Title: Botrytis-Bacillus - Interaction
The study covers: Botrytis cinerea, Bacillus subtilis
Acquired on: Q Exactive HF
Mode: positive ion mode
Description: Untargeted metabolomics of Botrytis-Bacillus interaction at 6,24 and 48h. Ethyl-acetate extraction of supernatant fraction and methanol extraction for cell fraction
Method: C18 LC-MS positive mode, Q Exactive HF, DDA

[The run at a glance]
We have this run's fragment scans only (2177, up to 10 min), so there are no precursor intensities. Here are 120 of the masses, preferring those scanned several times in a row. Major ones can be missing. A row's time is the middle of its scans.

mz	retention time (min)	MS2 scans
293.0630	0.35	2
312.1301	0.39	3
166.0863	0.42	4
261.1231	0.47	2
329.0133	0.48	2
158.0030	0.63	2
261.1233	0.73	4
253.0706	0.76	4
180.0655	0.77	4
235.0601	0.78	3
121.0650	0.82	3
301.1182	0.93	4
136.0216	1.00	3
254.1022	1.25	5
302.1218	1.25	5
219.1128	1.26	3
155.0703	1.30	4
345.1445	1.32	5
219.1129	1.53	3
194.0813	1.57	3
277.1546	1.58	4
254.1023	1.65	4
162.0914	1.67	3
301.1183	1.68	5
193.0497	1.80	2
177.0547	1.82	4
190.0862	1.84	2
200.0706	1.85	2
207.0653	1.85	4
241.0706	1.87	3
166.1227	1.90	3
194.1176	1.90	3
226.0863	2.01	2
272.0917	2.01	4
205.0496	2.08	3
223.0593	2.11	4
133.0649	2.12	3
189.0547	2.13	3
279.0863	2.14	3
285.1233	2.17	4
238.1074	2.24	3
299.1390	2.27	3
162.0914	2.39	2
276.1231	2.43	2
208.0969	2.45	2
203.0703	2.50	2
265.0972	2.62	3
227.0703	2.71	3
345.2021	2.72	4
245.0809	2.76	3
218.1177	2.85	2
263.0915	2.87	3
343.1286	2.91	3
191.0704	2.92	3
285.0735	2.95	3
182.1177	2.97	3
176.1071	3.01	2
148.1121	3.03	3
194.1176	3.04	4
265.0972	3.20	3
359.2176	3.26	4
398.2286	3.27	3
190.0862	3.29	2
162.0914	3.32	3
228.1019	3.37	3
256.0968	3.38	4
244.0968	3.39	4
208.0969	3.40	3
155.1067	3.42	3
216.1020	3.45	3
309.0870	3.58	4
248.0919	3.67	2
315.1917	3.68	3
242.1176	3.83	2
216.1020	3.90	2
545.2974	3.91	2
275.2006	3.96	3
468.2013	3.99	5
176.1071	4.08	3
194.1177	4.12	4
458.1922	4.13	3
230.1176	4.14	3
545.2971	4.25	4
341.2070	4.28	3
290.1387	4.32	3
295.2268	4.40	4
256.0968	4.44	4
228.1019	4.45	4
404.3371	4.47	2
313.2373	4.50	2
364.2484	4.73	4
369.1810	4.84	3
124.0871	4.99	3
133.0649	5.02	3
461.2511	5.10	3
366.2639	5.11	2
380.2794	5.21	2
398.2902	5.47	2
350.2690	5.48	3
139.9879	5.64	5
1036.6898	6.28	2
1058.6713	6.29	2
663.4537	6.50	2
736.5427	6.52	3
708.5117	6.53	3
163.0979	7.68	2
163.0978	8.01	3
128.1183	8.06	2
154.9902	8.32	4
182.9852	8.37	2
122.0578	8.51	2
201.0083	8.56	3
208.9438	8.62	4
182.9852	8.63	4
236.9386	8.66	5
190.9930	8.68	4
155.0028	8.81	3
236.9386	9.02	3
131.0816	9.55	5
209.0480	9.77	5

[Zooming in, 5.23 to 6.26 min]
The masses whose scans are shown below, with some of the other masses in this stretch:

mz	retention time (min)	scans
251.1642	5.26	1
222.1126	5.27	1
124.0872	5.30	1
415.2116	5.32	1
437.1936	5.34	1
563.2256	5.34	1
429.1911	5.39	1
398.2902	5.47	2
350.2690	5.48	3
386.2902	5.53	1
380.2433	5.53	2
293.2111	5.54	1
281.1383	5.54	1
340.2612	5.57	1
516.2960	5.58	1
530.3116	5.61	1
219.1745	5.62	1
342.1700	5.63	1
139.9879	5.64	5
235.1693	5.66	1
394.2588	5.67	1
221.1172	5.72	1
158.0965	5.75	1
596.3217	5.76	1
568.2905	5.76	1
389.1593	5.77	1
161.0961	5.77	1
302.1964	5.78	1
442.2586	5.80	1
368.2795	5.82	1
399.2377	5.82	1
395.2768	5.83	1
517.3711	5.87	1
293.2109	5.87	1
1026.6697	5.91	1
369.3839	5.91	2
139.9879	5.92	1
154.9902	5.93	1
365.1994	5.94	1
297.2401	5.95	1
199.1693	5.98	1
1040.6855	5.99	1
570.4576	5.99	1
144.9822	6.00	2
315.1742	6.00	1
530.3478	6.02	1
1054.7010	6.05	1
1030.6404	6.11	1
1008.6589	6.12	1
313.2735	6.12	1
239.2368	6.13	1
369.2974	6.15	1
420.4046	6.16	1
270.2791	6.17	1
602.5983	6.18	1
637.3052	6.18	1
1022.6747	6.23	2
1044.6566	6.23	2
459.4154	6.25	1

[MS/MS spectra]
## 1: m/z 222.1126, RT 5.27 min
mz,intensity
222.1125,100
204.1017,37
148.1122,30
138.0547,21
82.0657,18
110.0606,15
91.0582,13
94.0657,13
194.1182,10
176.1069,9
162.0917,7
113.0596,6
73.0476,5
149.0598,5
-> C12H16NO3+; most likely C12H15NO3 as [M+H]+. No structure assigned. Estimated probability 0.88.
Peak assignments: 222.1125: C12H16NO3+ (precursor) | 204.1017: C12H14NO2+ loss of H2O | 194.1182: C11H16NO2+ loss of CO | 176.1069: C11H14NO+ loss of CH2O2 | 162.0917: C10H12NO+ loss of C2H4O2 | 149.0598: C9H9O2+ loss of C3H7NO | 148.1122: C10H14N+ loss of C2H2O3 | 138.0547: C7H8NO2+ loss of C5H8O | 113.0596: C6H9O2+ loss of C6H7NO | 110.0606: C6H8NO+ loss of C6H8O2 | 94.0657: C6H8N+ loss of C6H8O3 | 82.0657: C5H8N+ loss of C7H8O3

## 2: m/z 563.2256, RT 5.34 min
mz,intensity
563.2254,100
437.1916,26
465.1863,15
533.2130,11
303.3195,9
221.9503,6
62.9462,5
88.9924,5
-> Ion formula probably C30H36NaO9+. This scan alone may not settle the call.

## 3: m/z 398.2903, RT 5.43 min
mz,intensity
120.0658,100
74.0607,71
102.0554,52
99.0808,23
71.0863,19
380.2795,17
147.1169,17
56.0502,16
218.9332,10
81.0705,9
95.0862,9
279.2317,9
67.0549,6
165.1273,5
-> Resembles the [M+H-H2O]+ spectrum of 3-hydroxyhexadecanoyl threonine (CCCCCCCCCCCCCC(O)CC(=O)NC(C(=O)O)C(C)O, m/z 356.2795); the precursor differs by +C2H2O. Ion formula C22H40NO5+. The link is tentative.
Peak assignments: 380.2795: C22H38NO4+ loss of H2O | 279.2317: C18H31O2+ loss of C4H9NO3 | 165.1273: C11H17O+ | 120.0658: C4H10NO3+ | 102.0554: C4H8NO2+ | 99.0808: C6H11O+ | 95.0862: C7H11+ | 81.0705: C6H9+ | 74.0607: C3H8NO+ | 71.0863: C5H11+ | 67.0549: C5H7+ | 56.0502: C3H6N+

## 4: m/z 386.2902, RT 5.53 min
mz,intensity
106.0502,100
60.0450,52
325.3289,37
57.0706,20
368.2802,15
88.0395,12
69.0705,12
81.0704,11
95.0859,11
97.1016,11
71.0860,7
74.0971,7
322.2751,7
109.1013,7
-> C21H40NO5+; most likely C21H39NO5 as [M+H]+. No structure assigned. Estimated probability 0.97. Class: Carboxylic acids and derivatives.
Peak assignments: 368.2802: C21H38NO4+ loss of H2O | 322.2751: C20H36NO2+ loss of CH2O2 + H2O | 109.1013: C8H13+ | 106.0502: C3H8NO3+ | 97.1016: C7H13+ | 95.0859: C7H11+ | 88.0395: C3H6NO2+ | 81.0704: C6H9+ | 74.0971: C4H12N+ | 71.0860: C5H11+ | 69.0705: C5H9+ | 60.0450: C2H6NO+ | 57.0706: C4H9+

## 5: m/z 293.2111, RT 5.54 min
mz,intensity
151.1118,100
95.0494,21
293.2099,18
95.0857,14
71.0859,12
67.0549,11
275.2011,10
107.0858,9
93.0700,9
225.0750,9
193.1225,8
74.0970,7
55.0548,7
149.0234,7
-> Ion formula C18H29O3+; adduct and structure open. Estimated probability 0.98.
Peak assignments: 293.2099: C18H29O3+ (precursor) | 275.2011: C18H27O2+ loss of H2O | 193.1225: C12H17O2+ loss of C6H12O | 151.1118: C10H15O+ loss of C8H14O2 | 107.0858: C8H11+ loss of C10H18O3 | 95.0857: C7H11+ loss of C11H18O3 | 95.0494: C6H7O+ loss of C12H22O2 | 93.0700: C7H9+ | 71.0859: C5H11+ | 67.0549: C5H7+ | 55.0548: C4H7+

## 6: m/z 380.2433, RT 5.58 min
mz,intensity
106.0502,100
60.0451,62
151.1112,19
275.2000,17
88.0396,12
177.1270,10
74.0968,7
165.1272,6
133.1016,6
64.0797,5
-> C21H34NO5+; most likely C21H33NO5 as [M+H]+. No structure assigned. Estimated probability 0.89.
Peak assignments: 177.1270: C12H17O+ | 165.1272: C11H17O+ | 151.1112: C10H15O+ | 133.1016: C10H13+ | 106.0502: C3H8NO3+ | 88.0396: C3H6NO2+ | 74.0968: C4H12N+ | 60.0451: C2H6NO+

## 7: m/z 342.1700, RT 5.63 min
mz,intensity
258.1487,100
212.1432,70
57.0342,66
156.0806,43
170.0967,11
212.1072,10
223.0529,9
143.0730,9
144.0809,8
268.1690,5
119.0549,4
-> Ion formula C20H24NO4+; adduct and structure open. Estimated probability 1.00.
Peak assignments: 258.1487: C16H20NO2+ loss of C4H4O2 | 212.1432: C15H18N+ loss of C5H6O4 | 212.1072: C14H14NO+ loss of C6H10O3 | 170.0967: C12H12N+ loss of C8H12O4 | 156.0806: C11H10N+ loss of C9H14O4 | 144.0809: C10H10N+ loss of C10H14O4 | 57.0342: C3H5O+

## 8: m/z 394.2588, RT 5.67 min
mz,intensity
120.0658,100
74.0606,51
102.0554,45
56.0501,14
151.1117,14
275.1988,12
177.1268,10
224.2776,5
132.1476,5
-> C22H36NO5+; most likely C22H35NO5 as [M+H]+. No structure assigned. Estimated probability 0.93.
Peak assignments: 177.1268: C12H17O+ | 151.1117: C10H15O+ | 120.0658: C4H10NO3+ | 102.0554: C4H8NO2+ | 74.0606: C3H8NO+ | 56.0501: C3H6N+

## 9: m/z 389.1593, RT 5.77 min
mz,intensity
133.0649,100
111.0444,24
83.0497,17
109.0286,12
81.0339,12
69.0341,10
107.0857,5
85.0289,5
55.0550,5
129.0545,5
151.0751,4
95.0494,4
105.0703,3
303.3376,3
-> Ion formula C21H25O7+; adduct and structure open. Estimated probability 0.94.
Peak assignments: 151.0751: C9H11O2+ | 133.0649: C9H9O+ | 129.0545: C6H9O3+ | 111.0444: C6H7O2+ | 109.0286: C6H5O2+ | 107.0857: C8H11+ | 85.0289: C4H5O2+ | 83.0497: C5H7O+ | 81.0339: C5H5O+ | 69.0341: C4H5O+ | 55.0550: C4H7+

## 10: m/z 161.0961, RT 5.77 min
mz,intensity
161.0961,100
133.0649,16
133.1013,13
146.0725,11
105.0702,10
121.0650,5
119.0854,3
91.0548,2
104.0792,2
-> Ion formula C11H13O+; adduct and structure open. Estimated probability 1.00.
Peak assignments: 161.0961: C11H13O+ (precursor) | 146.0725: C10H10O+• | 133.1013: C10H13+ loss of CO | 133.0649: C9H9O+ loss of C2H4 | 121.0650: C8H9O+ loss of C3H4 | 119.0854: C9H11+ loss of C2H2O | 105.0702: C8H9+ loss of C3H4O | 91.0548: C7H7+ loss of C4H6O

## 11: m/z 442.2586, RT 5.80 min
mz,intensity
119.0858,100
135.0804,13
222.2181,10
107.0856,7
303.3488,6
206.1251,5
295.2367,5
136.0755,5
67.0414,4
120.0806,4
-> Ion formula probably C26H36NO5+. This scan alone may not settle the call. Estimated probability 0.82.
Peak assignments: 136.0755: C8H10NO+ | 135.0804: C9H11O+ | 120.0806: C8H10N+ | 119.0858: C9H11+ | 107.0856: C8H11+

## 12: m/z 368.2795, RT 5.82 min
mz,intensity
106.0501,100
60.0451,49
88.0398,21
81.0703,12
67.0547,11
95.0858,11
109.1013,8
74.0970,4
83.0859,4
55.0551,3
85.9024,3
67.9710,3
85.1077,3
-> Ion formula C21H38NO4+; adduct and structure open. Estimated probability 1.00. Class: Carboxylic acids and derivatives.
Peak assignments: 109.1013: C8H13+ | 106.0501: C3H8NO3+ | 95.0858: C7H11+ | 88.0398: C3H6NO2+ | 81.0703: C6H9+ | 74.0970: C4H12N+ | 67.0547: C5H7+ | 60.0451: C2H6NO+

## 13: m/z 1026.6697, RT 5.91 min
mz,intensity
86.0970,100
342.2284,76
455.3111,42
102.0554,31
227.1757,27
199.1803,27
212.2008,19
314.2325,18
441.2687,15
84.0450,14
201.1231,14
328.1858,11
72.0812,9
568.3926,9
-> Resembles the [M+H]+ spectrum of Surfactin A (CC(C)CCCCCCCC1CC(=O)NC(CCC(=O)O)C(=O)NC(CC(C)C)C(=O)NC(CC(C)C)C(=O)NC(C(C)C)C(=O)NC(CC(=O)O)C(=O)NC(CC(C)C)C(=O)NC(CC(C)C)C(=O)O1, m/z 1008.6591); the precursor differs by +H2O. Ion formula C51H92N7O14+. Treat the relationship as a lead only.
Peak assignments: 568.3926: C25H54N5O9+ | 342.2284: C18H32NO5+ | 328.1858: C13H24N6O4+• | 314.2325: C17H32NO4+ | 227.1757: C12H23N2O2+ | 212.2008: C13H26NO+ | 201.1231: C9H17N2O3+ | 199.1803: C11H23N2O+ | 102.0554: C4H8NO2+ | 86.0970: C5H12N+ | 84.0450: C4H6NO+

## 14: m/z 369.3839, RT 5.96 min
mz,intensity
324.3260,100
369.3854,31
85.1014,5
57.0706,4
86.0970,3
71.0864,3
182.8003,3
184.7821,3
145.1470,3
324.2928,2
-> Likely Stearamidopropyl dimethylamine, CCCCCCCCCCCCCCCCCC(=O)NCCCN(C)C or a close isomer (C23H48N2O, [M+H]+). Estimated probability 0.80. Class: Fatty Acyls.
Peak assignments: 369.3854: C23H49N2O+ (precursor) | 324.3260: C21H42NO+ loss of C2H7N | 85.1014: C6H13+

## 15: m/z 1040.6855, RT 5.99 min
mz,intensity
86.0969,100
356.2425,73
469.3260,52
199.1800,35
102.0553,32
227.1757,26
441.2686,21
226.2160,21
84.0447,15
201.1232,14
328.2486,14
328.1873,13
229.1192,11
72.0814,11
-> Ion formula C52H94N7O14+; adduct and structure open. Estimated probability 0.99. Class: Carboxylic acids and derivatives.
Peak assignments: 441.2686: C16H37N6O8+ | 356.2425: C17H32N4O4+• | 328.2486: C18H34NO4+ | 328.1873: C15H26N3O5+ | 227.1757: C12H23N2O2+ | 201.1232: C9H17N2O3+ | 199.1800: C11H23N2O+ | 102.0553: C4H8NO2+ | 86.0969: C5H12N+ | 84.0447: C4H6NO+ | 72.0814: C4H10N+

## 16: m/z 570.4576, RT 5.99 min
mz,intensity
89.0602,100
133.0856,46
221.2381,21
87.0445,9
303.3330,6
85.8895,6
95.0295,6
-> C29H64NO9+; most likely C29H60O9 as [M+NH4]+. No structure assigned. Estimated probability 0.91. Class: Organooxygen compounds.
Possible structures for C29H60O9 [M+NH4]+ (probability): CCCCCCCCCCCC(C)OCCOCCOCCOCCOCCOCCOCCOCCO: 0.26 | CCCCCCCCCCCCCOCCOCCOCCOCCOCCOCCOCCOCCO: 0.14 | CCCCCCCCCCC(CC)OCCOCCOCCOCCOCCOCCOCCOCCO (in silico): 0.04 | CCCCCCC(CCCCCC)OCCOCCOCCOCCOCCOCCOCCOCCO (in silico): 0.03 | none of these: 0.53
Peak assignments: 133.0856: C6H13O3+ | 89.0602: C4H9O2+ | 87.0445: C4H7O2+

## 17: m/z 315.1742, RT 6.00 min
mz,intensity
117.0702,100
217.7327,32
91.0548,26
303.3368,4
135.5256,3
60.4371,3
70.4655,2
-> Ion formula probably C23H23O+. Estimated probability 0.52.
Peak assignments: 117.0702: C9H9+ loss of C14H14O | 91.0548: C7H7+

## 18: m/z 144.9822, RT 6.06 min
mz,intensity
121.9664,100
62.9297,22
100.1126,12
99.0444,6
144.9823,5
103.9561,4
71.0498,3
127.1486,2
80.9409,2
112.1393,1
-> Likely inorganic or metal-containing ion. Estimated probability 0.80.

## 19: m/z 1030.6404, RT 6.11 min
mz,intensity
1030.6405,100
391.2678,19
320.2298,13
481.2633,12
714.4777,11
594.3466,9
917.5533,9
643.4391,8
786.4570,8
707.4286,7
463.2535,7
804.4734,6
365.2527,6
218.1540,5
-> C51H89N7NaO13+; most likely C51H89N7O13 as [M+Na]+. No structure assigned. Estimated probability 0.99.
Possible structures for C51H89N7O13 [M+Na]+ (probability): Surfactin A, CC(C)CCCCCCCC1CC(=O)NC(CCC(=O)O)C(=O)NC(CC(C)C)C(=O)NC(CC(C)C)C(=O)NC(C(C)C)C(=O)NC(CC(=O)O)C(=O)NC(CC(C)C)C(=O)NC(CC(C)C)C(=O)O1: 0.17 | CCC(C)C1NC(=O)C(CC(C)C)NC(=O)C(CC(=O)O)NC(=O)C(C(C)C)NC(=O)C(CC(C)C)NC(=O)C(CC(C)C)NC(=O)C(CCC(=O)O)NC(=O)CC(CCCCCCCC(C)C)OC1=O: 0.08 | CCC(C)CCCCCCC1CC(=O)NC(CCC(=O)O)C(=O)NC(CC(C)C)C(=O)NC(CC(C)C)C(=O)NC(C(C)C)C(=O)NC(CC(=O)O)C(=O)NC(CC(C)C)C(=O)NC(CC(C)C)C(=O)O1: 0.08 | CCC(C)CCCCCCC1CC(=O)NC(CCC(=O)O)C(=O)NC(CC(C)C)C(=O)NC(CC(C)C)C(=O)NC(C(C)C)C(=O)NC(CC(=O)O)C(=O)NC(CC(C)C)C(=O)NC(C(C)CC)C(=O)O1: 0.06 | Gageostatin C, CCC(C)CC(C)CCCC=CC(=O)NC(CCC(=O)O)C(=O)NC(CC(C)C)C(=O)NC(CC(C)C)C(=O)NC(C(=O)NC(CC(=O)O)C(=O)NC(CC(C)C)C(=O)NC(CC(C)C)C(=O)O)C(C)C: 0.03 | none of these: 0.58
Peak assignments: 1030.6405: C51H89N7NaO13+ (precursor) | 365.2527: C17H34N4NaO3+ | 320.2298: C13H30N5O4+ | 218.1540: C14H20NO+

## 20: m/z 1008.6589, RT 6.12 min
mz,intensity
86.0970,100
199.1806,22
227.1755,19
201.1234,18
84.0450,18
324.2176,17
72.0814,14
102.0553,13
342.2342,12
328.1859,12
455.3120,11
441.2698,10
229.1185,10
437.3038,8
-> Appears at about the same time as scan 19, and the two masses fit one molecule, C51H89N7O13, as [M+Na]+ there and [M+H]+ here. So this ion is probably C51H90N7O13+.
Peak assignments: 455.3120: C24H43N2O6+ | 441.2698: C20H41O10+ | 437.3038: C25H37N6O+ | 342.2342: C26H30+• | 328.1859: C13H24N6O4+• | 324.2176: C18H30NO4+ | 229.1185: C10H17N2O4+ | 227.1755: C12H23N2O2+ | 201.1234: C9H17N2O3+ | 199.1806: C11H23N2O+ | 102.0553: C4H8NO2+ | 86.0970: C5H12N+ | 84.0450: C4H6NO+ | 72.0814: C4H10N+

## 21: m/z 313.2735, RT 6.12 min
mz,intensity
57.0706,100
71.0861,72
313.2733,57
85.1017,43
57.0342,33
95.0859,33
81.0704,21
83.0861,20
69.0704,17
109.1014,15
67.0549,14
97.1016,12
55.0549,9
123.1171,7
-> Likely the lipid MG 16:0 (C19H38O4, [M+H-H2O]+). Estimated probability 0.84.
Peak assignments: 313.2733: C19H37O3+ (precursor) | 123.1171: C9H15+ loss of C10H22O3 | 109.1014: C8H13+ | 97.1016: C7H13+ | 95.0859: C7H11+ | 85.1017: C6H13+ | 83.0861: C6H11+ | 81.0704: C6H9+ | 71.0861: C5H11+ | 69.0704: C5H9+ | 67.0549: C5H7+ | 57.0706: C4H9+ | 57.0342: C3H5O+ | 55.0549: C4H7+

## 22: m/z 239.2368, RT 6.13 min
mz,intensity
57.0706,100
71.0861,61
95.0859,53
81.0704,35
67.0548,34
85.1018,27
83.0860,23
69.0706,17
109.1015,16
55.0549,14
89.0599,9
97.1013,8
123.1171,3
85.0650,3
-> Ion formula C16H31O+; adduct and structure open. Estimated probability 1.00. Class: Fatty Acyls.
Peak assignments: 109.1015: C8H13+ loss of C8H18O | 97.1013: C7H13+ loss of C9H18O | 95.0859: C7H11+ loss of C9H20O | 85.1018: C6H13+ loss of C10H18O | 83.0860: C6H11+ loss of C10H20O | 81.0704: C6H9+ loss of C10H22O | 71.0861: C5H11+ loss of C11H20O | 69.0706: C5H9+ loss of C11H22O | 67.0548: C5H7+ loss of C11H24O | 57.0706: C4H9+ loss of C12H22O | 55.0549: C4H7+ loss of C12H24O

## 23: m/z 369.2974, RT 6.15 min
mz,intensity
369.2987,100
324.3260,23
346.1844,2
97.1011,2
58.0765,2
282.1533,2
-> Ion formula C20H42NaO4+; adduct and structure open. This ion alone may not settle the call.

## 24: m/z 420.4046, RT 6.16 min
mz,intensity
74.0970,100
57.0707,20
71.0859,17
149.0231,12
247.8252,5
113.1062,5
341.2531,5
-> Low-mass fragments fit 74.0970 C4H12N+, 71.0859 C5H11+.

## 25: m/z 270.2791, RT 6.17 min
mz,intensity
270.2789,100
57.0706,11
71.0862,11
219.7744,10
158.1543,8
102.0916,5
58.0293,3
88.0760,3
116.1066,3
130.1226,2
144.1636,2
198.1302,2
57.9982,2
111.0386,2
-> C17H36NO+; most likely C17H35NO as [M+H]+. No structure assigned. Estimated probability 0.89.
Possible structures for C17H35NO [M+H]+ (probability): Heptadecanamide, CCCCCCCCCCCCCCCCC(N)=O: 0.05 | N-Methyl hexadecanamide, CCCCCCCCCCCCCCCC(=O)NC: 0.05 | none of these: 0.90
Peak assignments: 270.2789: C17H36NO+ (precursor) | 158.1543: C9H20NO+ loss of C8H16 | 130.1226: C7H16NO+ loss of C10H20 | 116.1066: C6H14NO+ loss of C11H22 | 102.0916: C5H12NO+ loss of C12H24 | 88.0760: C4H10NO+ loss of C13H26 | 71.0862: C5H11+ loss of C12H25NO | 58.0293: C2H4NO+ | 57.0706: C4H9+

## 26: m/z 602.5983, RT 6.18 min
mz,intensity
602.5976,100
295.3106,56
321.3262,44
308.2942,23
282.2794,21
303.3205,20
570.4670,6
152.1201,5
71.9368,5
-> Ion formula probably C39H76N3O+. Estimated probability 0.62.
Possible structures for C39H75N3O [M+H]+ (probability): CCCCCCCCC=CCCCCCCCC(=O)NC(C)N1CCN=C1CCCCCCCCCCCCCCCC (in silico): 0.19 | none of these: 0.81
Peak assignments: 602.5976: C39H76N3O+ (precursor) | 321.3262: C21H41N2+ | 295.3106: C19H39N2+ | 282.2794: C18H36NO+

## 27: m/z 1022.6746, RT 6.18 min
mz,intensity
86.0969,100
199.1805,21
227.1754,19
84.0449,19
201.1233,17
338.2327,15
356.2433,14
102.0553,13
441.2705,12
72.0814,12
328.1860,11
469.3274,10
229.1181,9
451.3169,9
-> C52H91N7O13, seen as [M+H]+. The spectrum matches Surfactin B, CC(C)CCCCCCCCC1CC(=O)NC(CCC(=O)O)C(=O)NC(CC(C)C)C(=O)NC(CC(C)C)C(=O)NC(C(C)C)C(=O)NC(CC(=O)O)C(=O)NC(CC(C)C)C(=O)NC(CC(C)C)C(=O)O1 (MSI level 2). Branching and double-bond position are not determined by this spectrum. Class: Peptidomimetics.
Peak assignments: 469.3274: C25H45N2O6+ | 451.3169: C25H43N2O5+ | 356.2433: C19H34NO5+ | 338.2327: C19H32NO4+ | 328.1860: C13H24N6O4+• | 229.1181: C10H17N2O4+ | 227.1754: C12H23N2O2+ | 201.1233: C9H17N2O3+ | 199.1805: C11H23N2O+ | 102.0553: C4H8NO2+ | 86.0969: C5H12N+ | 84.0449: C4H6NO+

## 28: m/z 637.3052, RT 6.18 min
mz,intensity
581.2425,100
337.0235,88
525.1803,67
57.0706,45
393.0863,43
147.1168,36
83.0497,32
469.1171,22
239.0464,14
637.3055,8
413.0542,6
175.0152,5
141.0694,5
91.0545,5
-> Ion formula probably C33H51O8P2+. Estimated probability 0.66.
Possible structures for C33H50O8P2 [M+H]+ (probability): CC(C)(C)c1ccc(OP2(=O)OCC3(CO2)COP(=O)(Oc2ccc(C(C)(C)C)cc2C(C)(C)C)OC3)c(C(C)(C)C)c1: 0.49 | none of these: 0.51
Peak assignments: 637.3055: C33H51O8P2+ (precursor) | 581.2425: C29H43O8P2+ loss of C4H8 | 525.1803: C25H35O8P2+ loss of C8H16 | 393.0863: C15H23O8P2+ | 337.0235: C11H15O8P2+ | 239.0464: C11H12O4P+ | 175.0152: C6H8O4P+ | 147.1168: C11H15+ | 141.0694: C11H9+ | 91.0545: C7H7+ | 83.0497: C5H7O+ | 57.0706: C4H9+

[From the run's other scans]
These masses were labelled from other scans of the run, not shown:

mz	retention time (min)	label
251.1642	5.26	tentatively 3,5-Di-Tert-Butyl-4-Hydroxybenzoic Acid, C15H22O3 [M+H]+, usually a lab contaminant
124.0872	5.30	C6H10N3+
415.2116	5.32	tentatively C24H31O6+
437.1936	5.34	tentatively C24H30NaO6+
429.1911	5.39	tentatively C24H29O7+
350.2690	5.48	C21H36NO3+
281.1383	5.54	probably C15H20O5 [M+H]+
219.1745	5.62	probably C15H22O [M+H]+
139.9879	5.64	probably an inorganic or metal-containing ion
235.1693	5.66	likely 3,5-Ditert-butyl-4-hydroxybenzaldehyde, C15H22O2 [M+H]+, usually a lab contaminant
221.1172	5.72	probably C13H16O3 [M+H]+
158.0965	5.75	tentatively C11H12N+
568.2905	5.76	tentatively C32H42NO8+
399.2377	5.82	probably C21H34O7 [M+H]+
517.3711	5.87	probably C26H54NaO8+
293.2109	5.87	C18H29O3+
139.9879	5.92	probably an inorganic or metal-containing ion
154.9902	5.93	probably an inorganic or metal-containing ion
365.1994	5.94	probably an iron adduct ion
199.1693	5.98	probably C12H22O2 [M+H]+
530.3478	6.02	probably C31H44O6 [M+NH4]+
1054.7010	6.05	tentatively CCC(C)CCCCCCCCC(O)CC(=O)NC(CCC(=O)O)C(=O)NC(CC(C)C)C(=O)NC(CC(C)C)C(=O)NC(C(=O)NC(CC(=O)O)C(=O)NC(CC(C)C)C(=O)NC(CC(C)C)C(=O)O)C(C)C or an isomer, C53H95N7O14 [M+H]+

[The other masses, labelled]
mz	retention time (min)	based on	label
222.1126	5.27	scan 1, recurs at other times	probably C12H15NO3 [M+H]+ (perhaps background, or a peak's tail)
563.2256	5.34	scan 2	tentatively C30H36NaO9+
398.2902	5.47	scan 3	C22H40NO5+
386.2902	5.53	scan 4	probably C21H39NO5 [M+H]+
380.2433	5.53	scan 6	probably C21H33NO5 [M+H]+
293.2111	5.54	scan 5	C18H29O3+
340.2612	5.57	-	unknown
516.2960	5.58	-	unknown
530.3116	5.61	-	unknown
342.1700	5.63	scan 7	C20H24NO4+
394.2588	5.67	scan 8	probably C22H35NO5 [M+H]+
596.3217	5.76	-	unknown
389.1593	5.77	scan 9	C21H25O7+
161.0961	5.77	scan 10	C11H13O+
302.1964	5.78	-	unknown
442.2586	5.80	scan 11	tentatively C26H36NO5+
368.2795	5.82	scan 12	C21H38NO4+
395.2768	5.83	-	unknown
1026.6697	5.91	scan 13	C51H92N7O14+
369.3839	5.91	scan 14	likely Stearamidopropyl dimethylamine or an isomer, C23H48N2O [M+H]+, usually a lab contaminant
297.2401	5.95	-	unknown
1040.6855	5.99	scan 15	C52H94N7O14+
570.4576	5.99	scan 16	probably C29H60O9 [M+NH4]+
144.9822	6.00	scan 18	probably an inorganic or metal-containing ion
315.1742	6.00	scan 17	tentatively C23H23O+
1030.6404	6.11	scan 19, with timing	probably [M+Na]+ of the molecule that gives 1008.6589 (C51H89N7O13)
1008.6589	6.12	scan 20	probably C51H89N7O13 [M+H]+
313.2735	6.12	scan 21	likely MG 16:0, C19H38O4 [M+H-H2O]+
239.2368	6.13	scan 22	C16H31O+
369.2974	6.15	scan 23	probably C20H42NaO4+
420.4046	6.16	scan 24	unknown
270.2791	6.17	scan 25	probably C17H35NO [M+H]+
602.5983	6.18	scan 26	tentatively C39H76N3O+
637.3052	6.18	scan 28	tentatively C33H51O8P2+
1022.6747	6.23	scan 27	putatively Surfactin B or an isomer, C52H91N7O13 [M+H]+
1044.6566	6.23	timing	probably [M+Na]+ of the molecule that gives 1022.6747 (putatively Surfactin B or an isomer)
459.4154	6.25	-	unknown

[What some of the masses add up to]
- At 6.12 min, 2 masses probably come from one molecule, C51H89N7O13: 1008.6589 [M+H]+ and 1030.6404 [M+Na]+.
- At 6.23 min, 2 masses probably come from one molecule, putatively Surfactin B or an isomer (C52H91N7O13): 1022.6747 [M+H]+ and 1044.6566 [M+Na]+.